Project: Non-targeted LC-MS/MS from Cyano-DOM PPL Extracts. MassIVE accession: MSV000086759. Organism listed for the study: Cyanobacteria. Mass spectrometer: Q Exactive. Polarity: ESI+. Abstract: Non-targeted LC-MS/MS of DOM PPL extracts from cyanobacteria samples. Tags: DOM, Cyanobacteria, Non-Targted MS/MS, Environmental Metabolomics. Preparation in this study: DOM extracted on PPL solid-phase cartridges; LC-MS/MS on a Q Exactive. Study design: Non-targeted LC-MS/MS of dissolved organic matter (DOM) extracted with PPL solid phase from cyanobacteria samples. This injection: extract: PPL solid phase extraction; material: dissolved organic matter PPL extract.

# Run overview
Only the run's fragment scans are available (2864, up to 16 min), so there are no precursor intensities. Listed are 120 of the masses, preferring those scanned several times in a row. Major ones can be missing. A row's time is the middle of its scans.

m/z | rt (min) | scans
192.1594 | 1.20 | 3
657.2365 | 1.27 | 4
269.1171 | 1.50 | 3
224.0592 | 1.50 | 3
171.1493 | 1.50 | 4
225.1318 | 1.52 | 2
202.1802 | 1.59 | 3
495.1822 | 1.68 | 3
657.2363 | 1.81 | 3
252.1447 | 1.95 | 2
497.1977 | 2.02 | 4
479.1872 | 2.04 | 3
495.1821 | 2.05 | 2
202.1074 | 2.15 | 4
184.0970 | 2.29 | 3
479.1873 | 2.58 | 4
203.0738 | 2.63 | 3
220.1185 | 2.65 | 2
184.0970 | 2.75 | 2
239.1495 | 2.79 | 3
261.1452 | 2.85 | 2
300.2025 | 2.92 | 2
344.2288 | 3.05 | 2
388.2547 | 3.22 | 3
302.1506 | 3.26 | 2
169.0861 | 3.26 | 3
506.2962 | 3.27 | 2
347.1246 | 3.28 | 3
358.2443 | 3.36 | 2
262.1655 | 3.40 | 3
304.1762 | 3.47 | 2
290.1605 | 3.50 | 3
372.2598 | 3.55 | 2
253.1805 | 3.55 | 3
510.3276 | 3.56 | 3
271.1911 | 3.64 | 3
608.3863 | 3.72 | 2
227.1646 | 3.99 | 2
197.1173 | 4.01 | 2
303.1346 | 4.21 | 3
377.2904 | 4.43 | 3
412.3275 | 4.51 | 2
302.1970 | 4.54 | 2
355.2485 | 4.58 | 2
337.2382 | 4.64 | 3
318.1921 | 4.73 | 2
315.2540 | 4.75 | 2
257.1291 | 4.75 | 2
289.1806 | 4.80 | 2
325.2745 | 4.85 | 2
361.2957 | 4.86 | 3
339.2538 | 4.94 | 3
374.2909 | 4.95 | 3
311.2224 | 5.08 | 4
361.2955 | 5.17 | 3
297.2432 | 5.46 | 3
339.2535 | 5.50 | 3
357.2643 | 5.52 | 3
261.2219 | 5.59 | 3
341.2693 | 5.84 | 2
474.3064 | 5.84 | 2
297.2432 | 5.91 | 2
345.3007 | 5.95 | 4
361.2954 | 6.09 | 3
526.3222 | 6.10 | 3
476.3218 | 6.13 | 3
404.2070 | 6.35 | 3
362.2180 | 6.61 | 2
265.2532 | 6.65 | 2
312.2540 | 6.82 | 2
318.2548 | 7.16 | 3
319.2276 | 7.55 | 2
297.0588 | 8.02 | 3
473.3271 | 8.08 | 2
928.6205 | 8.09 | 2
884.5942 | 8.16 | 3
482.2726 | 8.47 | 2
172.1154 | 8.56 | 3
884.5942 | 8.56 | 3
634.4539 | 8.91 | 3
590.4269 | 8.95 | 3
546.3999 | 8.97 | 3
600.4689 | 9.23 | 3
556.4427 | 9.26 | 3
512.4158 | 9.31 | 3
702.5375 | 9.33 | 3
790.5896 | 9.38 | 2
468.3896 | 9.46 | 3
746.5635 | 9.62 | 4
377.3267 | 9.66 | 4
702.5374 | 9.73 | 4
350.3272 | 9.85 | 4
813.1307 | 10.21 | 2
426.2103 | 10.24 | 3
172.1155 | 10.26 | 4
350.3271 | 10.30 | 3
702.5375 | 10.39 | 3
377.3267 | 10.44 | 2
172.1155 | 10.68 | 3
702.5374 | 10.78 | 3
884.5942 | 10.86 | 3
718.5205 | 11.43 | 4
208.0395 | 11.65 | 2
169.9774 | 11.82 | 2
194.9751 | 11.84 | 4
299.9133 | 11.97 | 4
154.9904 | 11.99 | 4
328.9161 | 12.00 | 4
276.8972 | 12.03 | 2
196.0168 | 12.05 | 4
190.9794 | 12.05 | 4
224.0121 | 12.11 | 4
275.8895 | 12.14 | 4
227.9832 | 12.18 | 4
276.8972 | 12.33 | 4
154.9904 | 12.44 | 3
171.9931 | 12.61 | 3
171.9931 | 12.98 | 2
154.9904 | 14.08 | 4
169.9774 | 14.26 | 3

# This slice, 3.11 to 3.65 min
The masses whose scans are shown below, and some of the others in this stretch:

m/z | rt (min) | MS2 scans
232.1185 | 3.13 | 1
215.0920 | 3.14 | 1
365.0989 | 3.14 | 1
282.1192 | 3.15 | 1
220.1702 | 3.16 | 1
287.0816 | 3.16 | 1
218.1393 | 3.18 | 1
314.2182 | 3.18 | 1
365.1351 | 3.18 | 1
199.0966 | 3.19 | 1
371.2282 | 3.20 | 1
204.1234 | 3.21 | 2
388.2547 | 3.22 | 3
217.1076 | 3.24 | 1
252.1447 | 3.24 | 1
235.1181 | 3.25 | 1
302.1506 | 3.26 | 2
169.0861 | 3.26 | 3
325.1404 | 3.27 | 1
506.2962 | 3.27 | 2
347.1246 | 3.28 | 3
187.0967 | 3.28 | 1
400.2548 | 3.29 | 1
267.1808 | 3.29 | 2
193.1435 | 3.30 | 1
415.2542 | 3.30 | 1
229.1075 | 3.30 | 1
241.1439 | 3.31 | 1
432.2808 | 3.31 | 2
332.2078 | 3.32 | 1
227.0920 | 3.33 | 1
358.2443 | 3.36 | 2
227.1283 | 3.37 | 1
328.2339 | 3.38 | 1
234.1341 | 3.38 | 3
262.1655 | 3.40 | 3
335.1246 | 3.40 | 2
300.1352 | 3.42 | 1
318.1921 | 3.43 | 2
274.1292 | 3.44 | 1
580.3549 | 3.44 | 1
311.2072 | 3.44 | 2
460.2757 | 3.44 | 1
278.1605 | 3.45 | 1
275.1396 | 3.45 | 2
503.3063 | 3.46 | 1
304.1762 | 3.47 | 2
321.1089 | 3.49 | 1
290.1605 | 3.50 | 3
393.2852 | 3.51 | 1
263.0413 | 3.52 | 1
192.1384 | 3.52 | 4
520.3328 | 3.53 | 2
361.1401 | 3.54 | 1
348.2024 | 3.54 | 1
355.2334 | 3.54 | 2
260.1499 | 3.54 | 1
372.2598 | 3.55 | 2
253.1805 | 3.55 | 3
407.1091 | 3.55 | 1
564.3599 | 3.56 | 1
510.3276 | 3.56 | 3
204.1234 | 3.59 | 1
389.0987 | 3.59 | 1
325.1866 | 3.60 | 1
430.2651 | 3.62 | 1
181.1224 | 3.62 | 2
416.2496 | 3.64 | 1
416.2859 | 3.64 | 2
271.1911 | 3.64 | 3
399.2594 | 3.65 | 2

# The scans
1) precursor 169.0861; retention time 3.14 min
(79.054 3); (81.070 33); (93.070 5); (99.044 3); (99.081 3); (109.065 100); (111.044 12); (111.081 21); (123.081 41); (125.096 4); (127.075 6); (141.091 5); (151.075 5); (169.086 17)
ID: The ion is C9H13O3+. Confidence 1.00.
Peaks:
  81.070 C6H9+
  93.070 C7H9+
  109.065 C7H9O+
  111.044 C6H7O2+
  111.081 C7H11O+
  123.081 C8H11O+
  127.075 C7H11O2+
  141.091 C8H13O2+
  151.075 C9H11O2+
  169.086 C9H13O3+ (precursor)

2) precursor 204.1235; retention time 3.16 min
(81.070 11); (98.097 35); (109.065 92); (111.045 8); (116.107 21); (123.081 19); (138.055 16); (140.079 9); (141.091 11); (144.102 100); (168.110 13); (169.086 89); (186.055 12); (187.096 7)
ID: The ion is C9H18NO4+. Confidence 1.00.
Peaks:
  81.070 C6H9+
  109.065 C7H9O+
  111.045 C6H7O2+
  123.081 C8H11O+
  141.091 C8H13O2+
  169.086 C9H13O3+
  187.096 C9H15O4+

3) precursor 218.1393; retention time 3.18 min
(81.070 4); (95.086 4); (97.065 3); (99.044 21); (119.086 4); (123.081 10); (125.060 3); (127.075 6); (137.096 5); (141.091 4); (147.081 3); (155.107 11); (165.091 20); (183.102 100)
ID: C10H20NO4+; most likely C10H16O4 as [M+NH4]+. No structure assigned. Confidence 0.97.
Peaks:
  99.044 C5H7O2+
  123.081 C8H11O+
  127.075 C7H11O2+
  137.096 C9H13O+
  155.107 C9H15O2+
  165.091 C10H13O2+
  183.102 C10H15O3+
Candidates for C10H16O4 [M+NH4]+, with the chance of each:
  6,9-dioxo-decanoic acid, CC(=O)CCC(=O)CCCCC(=O)O (17%)
  something else (83%)

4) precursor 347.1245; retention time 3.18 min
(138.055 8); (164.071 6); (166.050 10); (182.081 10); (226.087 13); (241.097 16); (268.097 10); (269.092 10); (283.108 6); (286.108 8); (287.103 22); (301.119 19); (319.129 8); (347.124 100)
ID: The ion is C17H19N2O6+. Confidence 1.00.
Peaks:
  138.055 C7H8NO2+
  164.071 C9H10NO2+
  166.050 C8H8NO3+
  182.081 C9H12NO3+
  226.087 C14H12NO2+
  241.097 C14H13N2O2+
  268.097 C16H14NO3+
  269.092 C15H13N2O3+
  283.108 C16H15N2O3+
  286.108 C16H16NO4+
  287.103 C15H15N2O4+
  301.119 C16H17N2O4+
  319.129 C16H19N2O5+
  347.124 C17H19N2O6+ (precursor)

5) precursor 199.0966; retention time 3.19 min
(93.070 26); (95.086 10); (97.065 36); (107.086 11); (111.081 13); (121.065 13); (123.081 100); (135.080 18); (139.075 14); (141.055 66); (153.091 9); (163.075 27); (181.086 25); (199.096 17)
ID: The ion is C10H15O4+. Confidence 1.00.
Peaks:
  93.070 C7H9+
  95.086 C7H11+
  97.065 C6H9O+
  107.086 C8H11+
  111.081 C7H11O+
  121.065 C8H9O+
  123.081 C8H11O+
  135.080 C9H11O+
  139.075 C8H11O2+
  141.055 C7H9O3+
  153.091 C9H13O2+
  163.075 C10H11O2+
  181.086 C10H13O3+
  199.096 C10H15O4+ (precursor)

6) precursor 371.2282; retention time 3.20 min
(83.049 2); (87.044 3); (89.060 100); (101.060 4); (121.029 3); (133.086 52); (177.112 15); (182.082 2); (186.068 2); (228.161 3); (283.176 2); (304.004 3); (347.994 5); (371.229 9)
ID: Likely Octaethylene glycol, OCCOCCOCCOCCOCCOCCOCCOCCO (C16H34O9, [M+H]+). Confidence 0.90. Likely class: Organooxygen compounds.
Peaks:
  89.060 C4H9O2+
  101.060 C5H9O2+
  133.086 C6H13O3+
  177.112 C8H17O4+
  371.229 C16H35O9+ (precursor)
Candidates for C16H34O9 [M+H]+, with the chance of each:
  Octaethylene glycol, OCCOCCOCCOCCOCCOCCOCCOCCO (90%)
  something else (10%)

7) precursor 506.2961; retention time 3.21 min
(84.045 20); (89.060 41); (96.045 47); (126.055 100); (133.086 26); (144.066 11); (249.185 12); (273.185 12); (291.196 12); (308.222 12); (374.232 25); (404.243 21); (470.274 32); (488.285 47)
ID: Neutral losses: H2O to 488.285, 2 H2O to 470.274. Candidate ion formulas, none certain: C24H44NO10+ 0.76. If C24H44NO10+: fragment formulas: 488.285 C24H42NO9+, 470.274 C24H40NO8+, 404.243 C23H34NO5+, 374.232 C22H32NO4+, 308.222 C18H30NO3+, 273.185 C18H25O2+, 249.185 C16H25O2+, 144.066 C6H10NO3+, 133.086 C6H13O3+, 126.055 C6H8NO2+, 96.045 C5H6NO+, 89.060 C4H9O2+, 84.045 C4H6NO+.

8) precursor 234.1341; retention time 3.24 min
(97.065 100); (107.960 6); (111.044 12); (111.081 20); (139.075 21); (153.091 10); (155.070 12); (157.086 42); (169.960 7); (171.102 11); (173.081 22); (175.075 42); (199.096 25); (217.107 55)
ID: C10H20NO5+; most likely C10H16O5 as [M+NH4]+. No structure assigned. Confidence 0.99.
Peaks:
  97.065 C6H9O+
  111.044 C6H7O2+
  111.081 C7H11O+
  139.075 C8H11O2+
  153.091 C9H13O2+
  155.070 C8H11O3+
  157.086 C8H13O3+
  171.102 C9H15O3+
  173.081 C8H13O4+
  199.096 C10H15O4+
  217.107 C10H17O5+

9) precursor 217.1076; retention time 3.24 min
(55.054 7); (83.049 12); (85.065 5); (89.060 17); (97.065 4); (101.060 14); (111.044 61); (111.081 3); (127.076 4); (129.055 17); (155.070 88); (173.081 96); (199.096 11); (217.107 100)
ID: The ion is C10H17O5+. May be an in-source fragment. Confidence 0.99.
Peaks:
  55.054 C4H7+
  83.049 C5H7O+
  85.065 C5H9O+
  89.060 C4H9O2+
  97.065 C6H9O+
  101.060 C5H9O2+
  111.044 C6H7O2+
  127.076 C7H11O2+
  129.055 C6H9O3+
  155.070 C8H11O3+
  173.081 C8H13O4+
  199.096 C10H15O4+
  217.107 C10H17O5+ (precursor)

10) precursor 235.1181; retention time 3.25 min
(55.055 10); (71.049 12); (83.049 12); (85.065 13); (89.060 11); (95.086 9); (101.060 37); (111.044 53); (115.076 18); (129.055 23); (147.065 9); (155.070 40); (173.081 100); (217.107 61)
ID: [M+H]+ of C10H18O6; best candidate, uncertain: 6-[2-(2-hydroxyethoxy)ethoxy]-6-oxohexanoic acid, O=C(O)CCCCC(=O)OCCOCCO. Confidence 0.50.
Peaks:
  55.055 C4H7+
  71.049 C4H7O+
  83.049 C5H7O+
  85.065 C5H9O+
  89.060 C4H9O2+
  95.086 C7H11+
  101.060 C5H9O2+
  111.044 C6H7O2+
  115.076 C6H11O2+
  129.055 C6H9O3+
  147.065 C6H11O4+
  155.070 C8H11O3+
  173.081 C8H13O4+
  217.107 C10H17O5+
Candidates for C10H18O6 [M+H]+, with the chance of each:
  6-[2-(2-hydroxyethoxy)ethoxy]-6-oxohexanoic acid, O=C(O)CCCCC(=O)OCCOCCO (50%)
  bis(2-hydroxyethyl) hexanedioate, O=C(CCCCC(=O)OCCO)OCCO (18%)
  something else (32%)

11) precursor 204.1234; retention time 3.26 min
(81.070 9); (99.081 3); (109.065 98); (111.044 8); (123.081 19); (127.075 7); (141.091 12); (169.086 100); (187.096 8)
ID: The ion is C9H18NO4+. Confidence 1.00. Likely class: Lactones.
Peaks:
  81.070 C6H9+
  109.065 C7H9O+
  111.044 C6H7O2+
  123.081 C8H11O+
  127.075 C7H11O2+
  141.091 C8H13O2+
  169.086 C9H13O3+
  187.096 C9H15O4+

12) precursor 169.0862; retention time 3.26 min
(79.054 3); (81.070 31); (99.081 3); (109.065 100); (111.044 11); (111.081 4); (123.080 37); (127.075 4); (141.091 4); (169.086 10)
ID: The ion is C9H13O3+. Confidence 1.00.
Peaks:
  81.070 C6H9+
  109.065 C7H9O+
  111.044 C6H7O2+
  111.081 C7H11O+
  123.080 C8H11O+
  141.091 C8H13O2+
  169.086 C9H13O3+ (precursor)

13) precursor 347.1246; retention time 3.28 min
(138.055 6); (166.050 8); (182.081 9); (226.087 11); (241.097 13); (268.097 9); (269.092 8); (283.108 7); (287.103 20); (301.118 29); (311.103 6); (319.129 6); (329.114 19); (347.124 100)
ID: C17H19N2O6+; most likely C17H18N2O6 as [M+H]+. No structure assigned. Confidence 0.81.
Peaks:
  138.055 C7H8NO2+
  166.050 C8H8NO3+
  182.081 C9H12NO3+
  226.087 C14H12NO2+
  241.097 C14H13N2O2+
  268.097 C16H14NO3+
  269.092 C15H13N2O3+
  283.108 C16H15N2O3+
  287.103 C15H15N2O4+
  301.118 C16H17N2O4+
  311.103 C17H15N2O4+
  319.129 C16H19N2O5+
  329.114 C17H17N2O5+
  347.124 C17H19N2O6+ (precursor)

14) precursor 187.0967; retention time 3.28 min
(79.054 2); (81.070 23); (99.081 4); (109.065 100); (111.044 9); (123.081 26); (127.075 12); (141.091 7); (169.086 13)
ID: The ion is C9H15O4+. Confidence 1.00.
Peaks:
  81.070 C6H9+
  99.081 C6H11O+
  109.065 C7H9O+
  111.044 C6H7O2+
  123.081 C8H11O+
  127.075 C7H11O2+
  141.091 C8H13O2+
  169.086 C9H13O3+

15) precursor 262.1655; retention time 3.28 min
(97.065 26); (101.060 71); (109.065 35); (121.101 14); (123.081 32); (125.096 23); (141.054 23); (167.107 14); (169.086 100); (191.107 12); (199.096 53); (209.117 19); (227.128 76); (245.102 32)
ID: C12H24NO5+; most likely C12H20O5 as [M+NH4]+. No structure assigned. Confidence 0.99.
Peaks:
  97.065 C6H9O+
  101.060 C5H9O2+
  109.065 C7H9O+
  121.101 C9H13+
  123.081 C8H11O+
  125.096 C8H13O+
  141.054 C7H9O3+
  167.107 C10H15O2+
  169.086 C9H13O3+
  191.107 C12H15O2+
  199.096 C10H15O4+
  209.117 C12H17O3+
  227.128 C12H19O4+

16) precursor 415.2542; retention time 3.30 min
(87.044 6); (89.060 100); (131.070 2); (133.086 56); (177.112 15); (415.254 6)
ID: [M+H]+ of C18H38O10. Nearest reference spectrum Nonaethylene glycol, OCCOCCOCCOCCOCCOCCOCCOCCOCCO; the fit is partial, so an isomer is as likely. (Organic oxygen compounds / Organooxygen compounds).
Peaks:
  87.044 C4H7O2+
  89.060 C4H9O2+
  131.070 C6H11O3+
  133.086 C6H13O3+
  177.112 C8H17O4+
  415.254 C18H39O10+ (precursor)

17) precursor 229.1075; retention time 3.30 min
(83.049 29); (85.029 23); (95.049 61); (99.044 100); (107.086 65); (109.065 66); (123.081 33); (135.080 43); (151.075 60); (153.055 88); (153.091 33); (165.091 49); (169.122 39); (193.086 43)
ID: C11H17O5+; most likely C11H16O5 as [M+H]+. No structure assigned. Confidence 0.84.
Peaks:
  83.049 C5H7O+
  85.029 C4H5O2+
  95.049 C6H7O+
  99.044 C5H7O2+
  107.086 C8H11+
  109.065 C7H9O+
  123.081 C8H11O+
  135.080 C9H11O+
  151.075 C9H11O2+
  153.055 C8H9O3+
  153.091 C9H13O2+
  165.091 C10H13O2+
  193.086 C11H13O3+

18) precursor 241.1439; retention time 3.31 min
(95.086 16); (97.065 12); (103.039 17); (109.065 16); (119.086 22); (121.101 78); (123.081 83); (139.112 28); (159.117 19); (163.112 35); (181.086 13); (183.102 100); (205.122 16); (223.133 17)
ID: C13H21O4+; most likely C13H20O4 as [M+H]+. No structure assigned. Confidence 0.94.
Peaks:
  95.086 C7H11+
  97.065 C6H9O+
  103.039 C4H7O3+
  109.065 C7H9O+
  119.086 C9H11+
  121.101 C9H13+
  123.081 C8H11O+
  139.112 C9H15O+
  159.117 C12H15+
  163.112 C11H15O+
  181.086 C10H13O3+
  183.102 C10H15O3+
  205.122 C13H17O2+
  223.133 C13H19O3+

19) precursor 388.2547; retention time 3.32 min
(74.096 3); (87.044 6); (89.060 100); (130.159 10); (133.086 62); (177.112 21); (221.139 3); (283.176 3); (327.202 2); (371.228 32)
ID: Elutes with scan 6, and together they fit one molecule, C16H34O9, as [M+H]+ there and [M+NH4]+ here. Octaethylene glycol, OCCOCCOCCOCCOCCOCCOCCOCCO; C16H34O9, [M+NH4]+. No standard was run. Confidence 0.91. Likely class: Organooxygen compounds.
Peaks:
  87.044 C4H7O2+
  89.060 C4H9O2+
  133.086 C6H13O3+
  177.112 C8H17O4+
  371.228 C16H35O9+
Candidates for C16H34O9 [M+NH4]+, with the chance of each:
  Octaethylene glycol, OCCOCCOCCOCCOCCOCCOCCOCCO (91%)
  something else (9%)

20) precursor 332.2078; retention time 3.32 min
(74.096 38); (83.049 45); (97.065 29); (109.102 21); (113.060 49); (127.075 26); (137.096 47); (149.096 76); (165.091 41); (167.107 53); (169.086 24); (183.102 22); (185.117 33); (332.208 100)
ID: The ion is C16H30NO6+. Confidence 0.97.
Peaks:
  83.049 C5H7O+
  97.065 C6H9O+
  109.102 C8H13+
  113.060 C6H9O2+
  127.075 C7H11O2+
  137.096 C9H13O+
  149.096 C10H13O+
  165.091 C10H13O2+
  167.107 C10H15O2+
  169.086 C9H13O3+
  183.102 C10H15O3+
  185.117 C10H17O3+
  332.208 C16H30NO6+ (precursor)

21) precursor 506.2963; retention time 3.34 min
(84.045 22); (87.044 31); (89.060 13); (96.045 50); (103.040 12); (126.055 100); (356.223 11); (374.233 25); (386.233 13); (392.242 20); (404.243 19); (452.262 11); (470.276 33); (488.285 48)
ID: Formula only (level 4): ion C24H44NO10+; adduct uncertain.
Peaks:
  84.045 C4H6NO+
  87.044 C4H7O2+
  89.060 C4H9O2+
  96.045 C5H6NO+
  103.040 C4H7O3+
  126.055 C6H8NO2+
  356.223 C22H30NO3+
  374.233 C22H32NO4+
  386.233 C23H32NO4+
  404.243 C23H34NO5+
  470.276 C24H40NO8+
  488.285 C24H42NO9+

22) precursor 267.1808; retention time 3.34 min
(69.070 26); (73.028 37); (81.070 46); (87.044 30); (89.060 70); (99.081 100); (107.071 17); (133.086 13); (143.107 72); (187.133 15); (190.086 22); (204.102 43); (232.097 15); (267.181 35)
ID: C12H27O6+; most likely C12H26O6 as [M+H]+. No structure assigned. Confidence 0.99. Likely class: Organooxygen compounds.
Peaks:
  69.070 C5H9+
  73.028 C3H5O2+
  81.070 C6H9+
  87.044 C4H7O2+
  89.060 C4H9O2+
  99.081 C6H11O+
  107.071 C4H11O3+
  133.086 C6H13O3+
  143.107 C8H15O2+
  187.133 C10H19O3+
  267.181 C12H27O6+ (precursor)
Candidates for C12H26O6 [M+H]+, with the chance of each:
  2-[2,2-bis(2-hydroxyethoxymethyl)butoxy]ethanol, CCC(COCCO)(COCCO)COCCO (9%)
  CCC(CO)(COCCO)COCCOCCO (in silico) (7%)
  something else (84%)

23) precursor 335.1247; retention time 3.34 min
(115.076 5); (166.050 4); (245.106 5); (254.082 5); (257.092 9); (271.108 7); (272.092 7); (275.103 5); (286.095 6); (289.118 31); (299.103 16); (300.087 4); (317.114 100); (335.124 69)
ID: C16H19N2O6+; most likely C16H18N2O6 as [M+H]+. No structure assigned. Confidence 0.84.
Peaks:
  115.076 C6H11O2+
  166.050 C8H8NO3+
  254.082 C15H12NO3+
  257.092 C14H13N2O3+
  271.108 C15H15N2O3+
  272.092 C15H14NO4+
  275.103 C14H15N2O4+
  289.118 C15H17N2O4+
  299.103 C16H15N2O4+
  300.087 C16H14NO5+
  317.114 C16H17N2O5+
  335.124 C16H19N2O6+ (precursor)

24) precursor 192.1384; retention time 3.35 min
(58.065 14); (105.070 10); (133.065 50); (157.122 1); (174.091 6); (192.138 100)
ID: The ion is C12H18NO+. Confidence 0.91.
Peaks:
  58.065 C3H8N+
  105.070 C8H9+
  133.065 C9H9O+
  192.138 C12H18NO+ (precursor)

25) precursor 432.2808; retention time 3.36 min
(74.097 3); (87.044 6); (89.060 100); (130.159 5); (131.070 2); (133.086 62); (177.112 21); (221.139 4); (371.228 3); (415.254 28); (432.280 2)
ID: Elutes with scan 16, and together they fit one molecule, C18H38O10, as [M+H]+ there and [M+NH4]+ here. Likely Nonaethylene glycol, OCCOCCOCCOCCOCCOCCOCCOCCOCCO (C18H38O10, [M+NH4]+). Confidence 0.88. Likely class: Organooxygen compounds.
Peaks:
  87.044 C4H7O2+
  89.060 C4H9O2+
  133.086 C6H13O3+
  177.112 C8H17O4+
  415.254 C18H39O10+
  432.280 C18H42NO10+ (precursor)
Candidates for C18H38O10 [M+NH4]+, with the chance of each:
  Nonaethylene glycol, OCCOCCOCCOCCOCCOCCOCCOCCOCCO (88%)
  something else (12%)

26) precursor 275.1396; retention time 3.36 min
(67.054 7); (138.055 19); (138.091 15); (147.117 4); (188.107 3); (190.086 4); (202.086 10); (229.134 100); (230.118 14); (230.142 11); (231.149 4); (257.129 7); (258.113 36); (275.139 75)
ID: The ion is C15H19N2O3+. Confidence 0.98.
Peaks:
  67.054 C5H7+
  138.055 C7H8NO2+
  138.091 C8H12NO+
  202.086 C12H12NO2+
  229.134 C14H17N2O+
  230.118 C14H16NO2+
  230.142 C14H18N2O+•
  257.129 C15H17N2O2+
  258.113 C15H16NO3+
  275.139 C15H19N2O3+ (precursor)

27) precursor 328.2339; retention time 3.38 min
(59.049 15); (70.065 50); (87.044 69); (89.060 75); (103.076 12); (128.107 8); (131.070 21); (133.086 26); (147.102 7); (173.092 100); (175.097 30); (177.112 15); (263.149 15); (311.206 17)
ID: The ion is C14H34NO7+. A better scan would help confirm this. Confidence 0.96.
Peaks:
  59.049 C3H7O+
  87.044 C4H7O2+
  89.060 C4H9O2+
  103.076 C5H11O2+
  131.070 C6H11O3+
  133.086 C6H13O3+
  147.102 C7H15O3+
  177.112 C8H17O4+
  311.206 C14H31O7+

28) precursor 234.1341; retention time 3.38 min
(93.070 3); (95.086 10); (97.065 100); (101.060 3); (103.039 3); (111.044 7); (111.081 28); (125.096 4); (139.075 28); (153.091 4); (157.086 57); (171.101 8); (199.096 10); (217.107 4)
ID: The ion is C10H20NO5+. Confidence 1.00. Likely class: Lactones.
Peaks:
  95.086 C7H11+
  97.065 C6H9O+
  111.044 C6H7O2+
  111.081 C7H11O+
  139.075 C8H11O2+
  157.086 C8H13O3+
  171.101 C9H15O3+
  199.096 C10H15O4+
  217.107 C10H17O5+

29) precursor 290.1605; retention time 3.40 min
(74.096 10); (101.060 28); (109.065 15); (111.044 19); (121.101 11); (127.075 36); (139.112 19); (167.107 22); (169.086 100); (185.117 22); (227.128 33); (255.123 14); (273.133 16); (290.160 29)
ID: The ion is C13H24NO6+. Confidence 0.99.
Peaks:
  101.060 C5H9O2+
  109.065 C7H9O+
  111.044 C6H7O2+
  121.101 C9H13+
  127.075 C7H11O2+
  139.112 C9H15O+
  167.107 C10H15O2+
  169.086 C9H13O3+
  185.117 C10H17O3+
  227.128 C12H19O4+
  255.123 C13H19O5+
  273.133 C13H21O6+
  290.160 C13H24NO6+ (precursor)

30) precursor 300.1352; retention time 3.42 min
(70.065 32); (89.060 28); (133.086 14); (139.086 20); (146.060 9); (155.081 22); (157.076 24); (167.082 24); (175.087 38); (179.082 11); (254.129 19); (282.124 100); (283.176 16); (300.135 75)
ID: Tentatively O=C1C2CC3(O)c4ccccc4NC3N2C(=O)C2CCCN12 or a related isomer (C16H17N3O3, [M+H]+). Confidence 0.51. Likely class: Indoles and derivatives.
Peaks:
  70.065 C4H8N+
  139.086 C7H11N2O+
  146.060 C9H8NO+
  155.081 C7H11N2O2+
  157.076 C10H9N2+
  167.082 C8H11N2O2+
  175.087 C10H11N2O+
  179.082 C9H11N2O2+
  254.129 C15H16N3O+
  282.124 C16H16N3O2+
  300.135 C16H18N3O3+ (precursor)

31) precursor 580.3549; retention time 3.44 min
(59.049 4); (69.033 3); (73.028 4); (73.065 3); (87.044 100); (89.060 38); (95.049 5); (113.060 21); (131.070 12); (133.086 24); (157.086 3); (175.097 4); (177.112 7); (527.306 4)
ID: Best ion formula, uncertain: C24H54NO14+. Confidence 0.66. Likely class: Organooxygen compounds.
Peaks:
  59.049 C3H7O+
  73.028 C3H5O2+
  87.044 C4H7O2+
  89.060 C4H9O2+
  95.049 C6H7O+
  113.060 C6H9O2+
  131.070 C6H11O3+
  133.086 C6H13O3+
  177.112 C8H17O4+
Candidates for C24H50O14 [M+NH4]+, with the chance of each:
  OCCOCCOCCOCCOCCOCCOCCOCCOCCOCCOCCOCCOO (20%)
  OCCOCCOCCOCCOCCOCCOOCCOCCOCCOCCOCCOCCO (4%)
  something else (76%)

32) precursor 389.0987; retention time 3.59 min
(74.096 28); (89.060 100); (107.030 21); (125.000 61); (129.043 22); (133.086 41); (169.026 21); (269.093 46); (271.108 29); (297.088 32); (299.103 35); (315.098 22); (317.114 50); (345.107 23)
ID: Neutral losses: C2H2O3 to 315.098. Low-mass fragments fit 133.086 C6H13O3+, 89.060 C4H9O2+, 74.096 C4H12N+.

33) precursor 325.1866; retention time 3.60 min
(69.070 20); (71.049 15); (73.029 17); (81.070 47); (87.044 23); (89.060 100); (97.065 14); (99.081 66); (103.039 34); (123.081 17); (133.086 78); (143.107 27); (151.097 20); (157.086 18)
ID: C14H29O8+; most likely C14H28O8 as [M+H]+. No structure assigned. Confidence 0.94.
Peaks:
  69.070 C5H9+
  71.049 C4H7O+
  73.029 C3H5O2+
  81.070 C6H9+
  87.044 C4H7O2+
  89.060 C4H9O2+
  97.065 C6H9O+
  99.081 C6H11O+
  103.039 C4H7O3+
  123.081 C8H11O+
  133.086 C6H13O3+
  143.107 C8H15O2+
  151.097 C6H15O4+
  157.086 C8H13O3+

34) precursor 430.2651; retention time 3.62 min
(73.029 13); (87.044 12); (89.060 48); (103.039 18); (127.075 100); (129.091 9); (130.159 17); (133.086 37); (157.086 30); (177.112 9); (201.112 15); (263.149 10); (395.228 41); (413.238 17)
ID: C18H40NO10+; most likely C18H36O10 as [M+NH4]+. No structure assigned. Confidence 0.97.
Peaks:
  73.029 C3H5O2+
  87.044 C4H7O2+
  89.060 C4H9O2+
  103.039 C4H7O3+
  127.075 C7H11O2+
  129.091 C7H13O2+
  133.086 C6H13O3+
  157.086 C8H13O3+
  177.112 C8H17O4+
  201.112 C10H17O4+
  395.228 C18H35O9+
  413.238 C18H37O10+

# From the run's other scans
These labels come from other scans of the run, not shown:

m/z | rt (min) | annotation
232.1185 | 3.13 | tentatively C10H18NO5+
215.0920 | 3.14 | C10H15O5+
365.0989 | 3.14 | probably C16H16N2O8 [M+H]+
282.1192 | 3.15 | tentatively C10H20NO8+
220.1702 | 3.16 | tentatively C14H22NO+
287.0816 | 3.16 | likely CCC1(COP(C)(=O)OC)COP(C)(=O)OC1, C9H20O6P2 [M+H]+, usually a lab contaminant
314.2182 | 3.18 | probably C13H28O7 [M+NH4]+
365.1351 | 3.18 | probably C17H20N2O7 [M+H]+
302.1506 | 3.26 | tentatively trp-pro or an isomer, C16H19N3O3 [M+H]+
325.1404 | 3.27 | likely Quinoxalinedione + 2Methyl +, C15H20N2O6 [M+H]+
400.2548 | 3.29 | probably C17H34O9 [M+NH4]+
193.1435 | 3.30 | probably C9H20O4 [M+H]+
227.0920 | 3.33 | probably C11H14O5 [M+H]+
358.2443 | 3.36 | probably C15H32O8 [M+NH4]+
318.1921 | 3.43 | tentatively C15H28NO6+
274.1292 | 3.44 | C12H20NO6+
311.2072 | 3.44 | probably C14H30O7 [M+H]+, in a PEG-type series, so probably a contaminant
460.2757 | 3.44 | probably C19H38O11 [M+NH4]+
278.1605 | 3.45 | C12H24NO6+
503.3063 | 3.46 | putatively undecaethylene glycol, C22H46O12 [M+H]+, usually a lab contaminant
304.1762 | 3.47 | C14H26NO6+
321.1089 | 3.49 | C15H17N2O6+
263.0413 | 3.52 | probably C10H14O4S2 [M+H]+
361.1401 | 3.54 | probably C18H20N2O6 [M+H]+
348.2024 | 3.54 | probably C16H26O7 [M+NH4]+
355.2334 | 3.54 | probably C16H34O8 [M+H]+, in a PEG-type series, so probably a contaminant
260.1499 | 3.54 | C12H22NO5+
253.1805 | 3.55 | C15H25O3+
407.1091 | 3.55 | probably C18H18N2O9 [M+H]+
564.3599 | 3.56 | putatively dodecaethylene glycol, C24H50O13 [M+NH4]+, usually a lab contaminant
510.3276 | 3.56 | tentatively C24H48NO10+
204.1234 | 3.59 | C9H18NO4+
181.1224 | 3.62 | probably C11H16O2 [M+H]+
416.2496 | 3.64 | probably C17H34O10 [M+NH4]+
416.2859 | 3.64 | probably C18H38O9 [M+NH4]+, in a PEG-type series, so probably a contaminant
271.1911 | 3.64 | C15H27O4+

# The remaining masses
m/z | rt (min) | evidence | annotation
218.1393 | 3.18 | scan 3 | probably C10H16O4 [M+NH4]+
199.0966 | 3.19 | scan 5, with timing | probably [M+H-2H2O]+ of the molecule that gives 235.1181 (C10H18O6), usually a lab contaminant
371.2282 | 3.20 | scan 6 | likely Octaethylene glycol, C16H34O9 [M+H]+, usually a lab contaminant
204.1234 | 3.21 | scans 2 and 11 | C9H18NO4+
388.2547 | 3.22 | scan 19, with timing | probably [M+NH4]+ of the molecule that gives 371.2282 (likely Octaethylene glycol), usually a lab contaminant
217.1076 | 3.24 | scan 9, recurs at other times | C10H17O5+ (perhaps background, or a peak's tail)
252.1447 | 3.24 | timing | probably [M+NH4]+ of the molecule that gives 235.1181 (C10H18O6), usually a lab contaminant
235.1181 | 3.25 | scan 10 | tentatively 6-[2-(2-hydroxyethoxy)ethoxy]-6-oxohexanoic acid, C10H18O6 [M+H]+, usually a lab contaminant
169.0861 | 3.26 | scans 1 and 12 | C9H13O3+
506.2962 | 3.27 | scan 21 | C24H44NO10+
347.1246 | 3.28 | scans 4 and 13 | probably C17H18N2O6 [M+H]+
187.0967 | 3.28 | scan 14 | C9H15O4+
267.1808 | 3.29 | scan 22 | probably C12H26O6 [M+H]+, in a PEG-type series, so probably a contaminant
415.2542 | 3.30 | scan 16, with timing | probably [M+H]+ of the molecule that gives 432.2808 (likely Nonaethylene glycol), usually a lab contaminant
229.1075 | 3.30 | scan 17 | probably C11H16O5 [M+H]+
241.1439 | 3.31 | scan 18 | probably C13H20O4 [M+H]+
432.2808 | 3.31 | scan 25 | likely Nonaethylene glycol, C18H38O10 [M+NH4]+, usually a lab contaminant
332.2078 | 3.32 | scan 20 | C16H30NO6+
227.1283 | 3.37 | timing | probably [M+H-H2O]+ of the molecule that gives 262.1655 (C12H20O5)
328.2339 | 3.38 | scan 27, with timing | probably [M+NH4]+ of the molecule that gives 311.2072 (C14H30O7), in a PEG-type series, so probably a contaminant
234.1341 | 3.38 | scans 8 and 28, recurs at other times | probably C10H16O5 [M+NH4]+ (perhaps background, or a peak's tail)
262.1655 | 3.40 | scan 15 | probably C12H20O5 [M+NH4]+
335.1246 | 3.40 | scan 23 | probably C16H18N2O6 [M+H]+
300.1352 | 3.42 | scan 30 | tentatively O=C1C2CC3(O)c4ccccc4NC3N2C(=O)C2CCCN12 or an isomer, C16H17N3O3 [M+H]+
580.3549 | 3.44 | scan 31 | tentatively C24H54NO14+
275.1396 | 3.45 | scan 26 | C15H19N2O3+
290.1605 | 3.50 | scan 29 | C13H24NO6+
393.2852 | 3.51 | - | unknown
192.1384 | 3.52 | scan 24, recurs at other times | C12H18NO+ (perhaps background, or a peak's tail)
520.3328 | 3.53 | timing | probably [M+NH4]+ of the molecule that gives 503.3063 (putatively undecaethylene glycol), usually a lab contaminant
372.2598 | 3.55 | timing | probably [M+NH4]+ of the molecule that gives 355.2334 (C16H34O8), in a PEG-type series, so probably a contaminant
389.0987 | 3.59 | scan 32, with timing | probably [M+H-H2O]+ of the molecule that gives 407.1091 (C18H18N2O9)
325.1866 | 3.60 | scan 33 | probably C14H28O8 [M+H]+
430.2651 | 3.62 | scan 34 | probably C18H36O10 [M+NH4]+, in a PEG-type series, so probably a contaminant
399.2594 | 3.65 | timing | probably [M+H]+ of the molecule that gives 416.2859 (C18H38O9), in a PEG-type series, so probably a contaminant

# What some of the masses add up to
- At 3.20 min, 2 masses probably come from one molecule, likely Octaethylene glycol (C16H34O9), usually a lab contaminant: 371.2282 [M+H]+ and 388.2547 [M+NH4]+.
- At 3.25 min, 3 masses probably come from one molecule, tentatively 6-[2-(2-hydroxyethoxy)ethoxy]-6-oxohexanoic acid (C10H18O6), usually a lab contaminant: 235.1181 [M+H]+, 252.1447 [M+NH4]+ and 199.0966 [M+H-2H2O]+.
- At 3.31 min, 2 masses probably come from one molecule, likely Nonaethylene glycol (C18H38O10), usually a lab contaminant: 432.2808 [M+NH4]+ and 415.2542 [M+H]+.
- At 3.40 min, 2 masses probably come from one molecule, C12H20O5: 262.1655 [M+NH4]+ and 227.1283 [M+H-H2O]+.
- At 3.44 min, 2 masses probably come from one molecule, C14H30O7, in a PEG-type series, so probably a contaminant: 311.2072 [M+H]+ and 328.2339 [M+NH4]+.
- At 3.46 min, 2 masses probably come from one molecule, putatively undecaethylene glycol (C22H46O12), usually a lab contaminant: 503.3063 [M+H]+ and 520.3328 [M+NH4]+.
- At 3.54 min, 2 masses probably come from one molecule, C16H34O8, in a PEG-type series, so probably a contaminant: 355.2334 [M+H]+ and 372.2598 [M+NH4]+.
- At 3.55 min, 2 masses probably come from one molecule, C18H18N2O9: 407.1091 [M+H]+ and 389.0987 [M+H-H2O]+.
- At 3.64 min, 2 masses probably come from one molecule, C18H38O9, in a PEG-type series, so probably a contaminant: 416.2859 [M+NH4]+ and 399.2594 [M+H]+.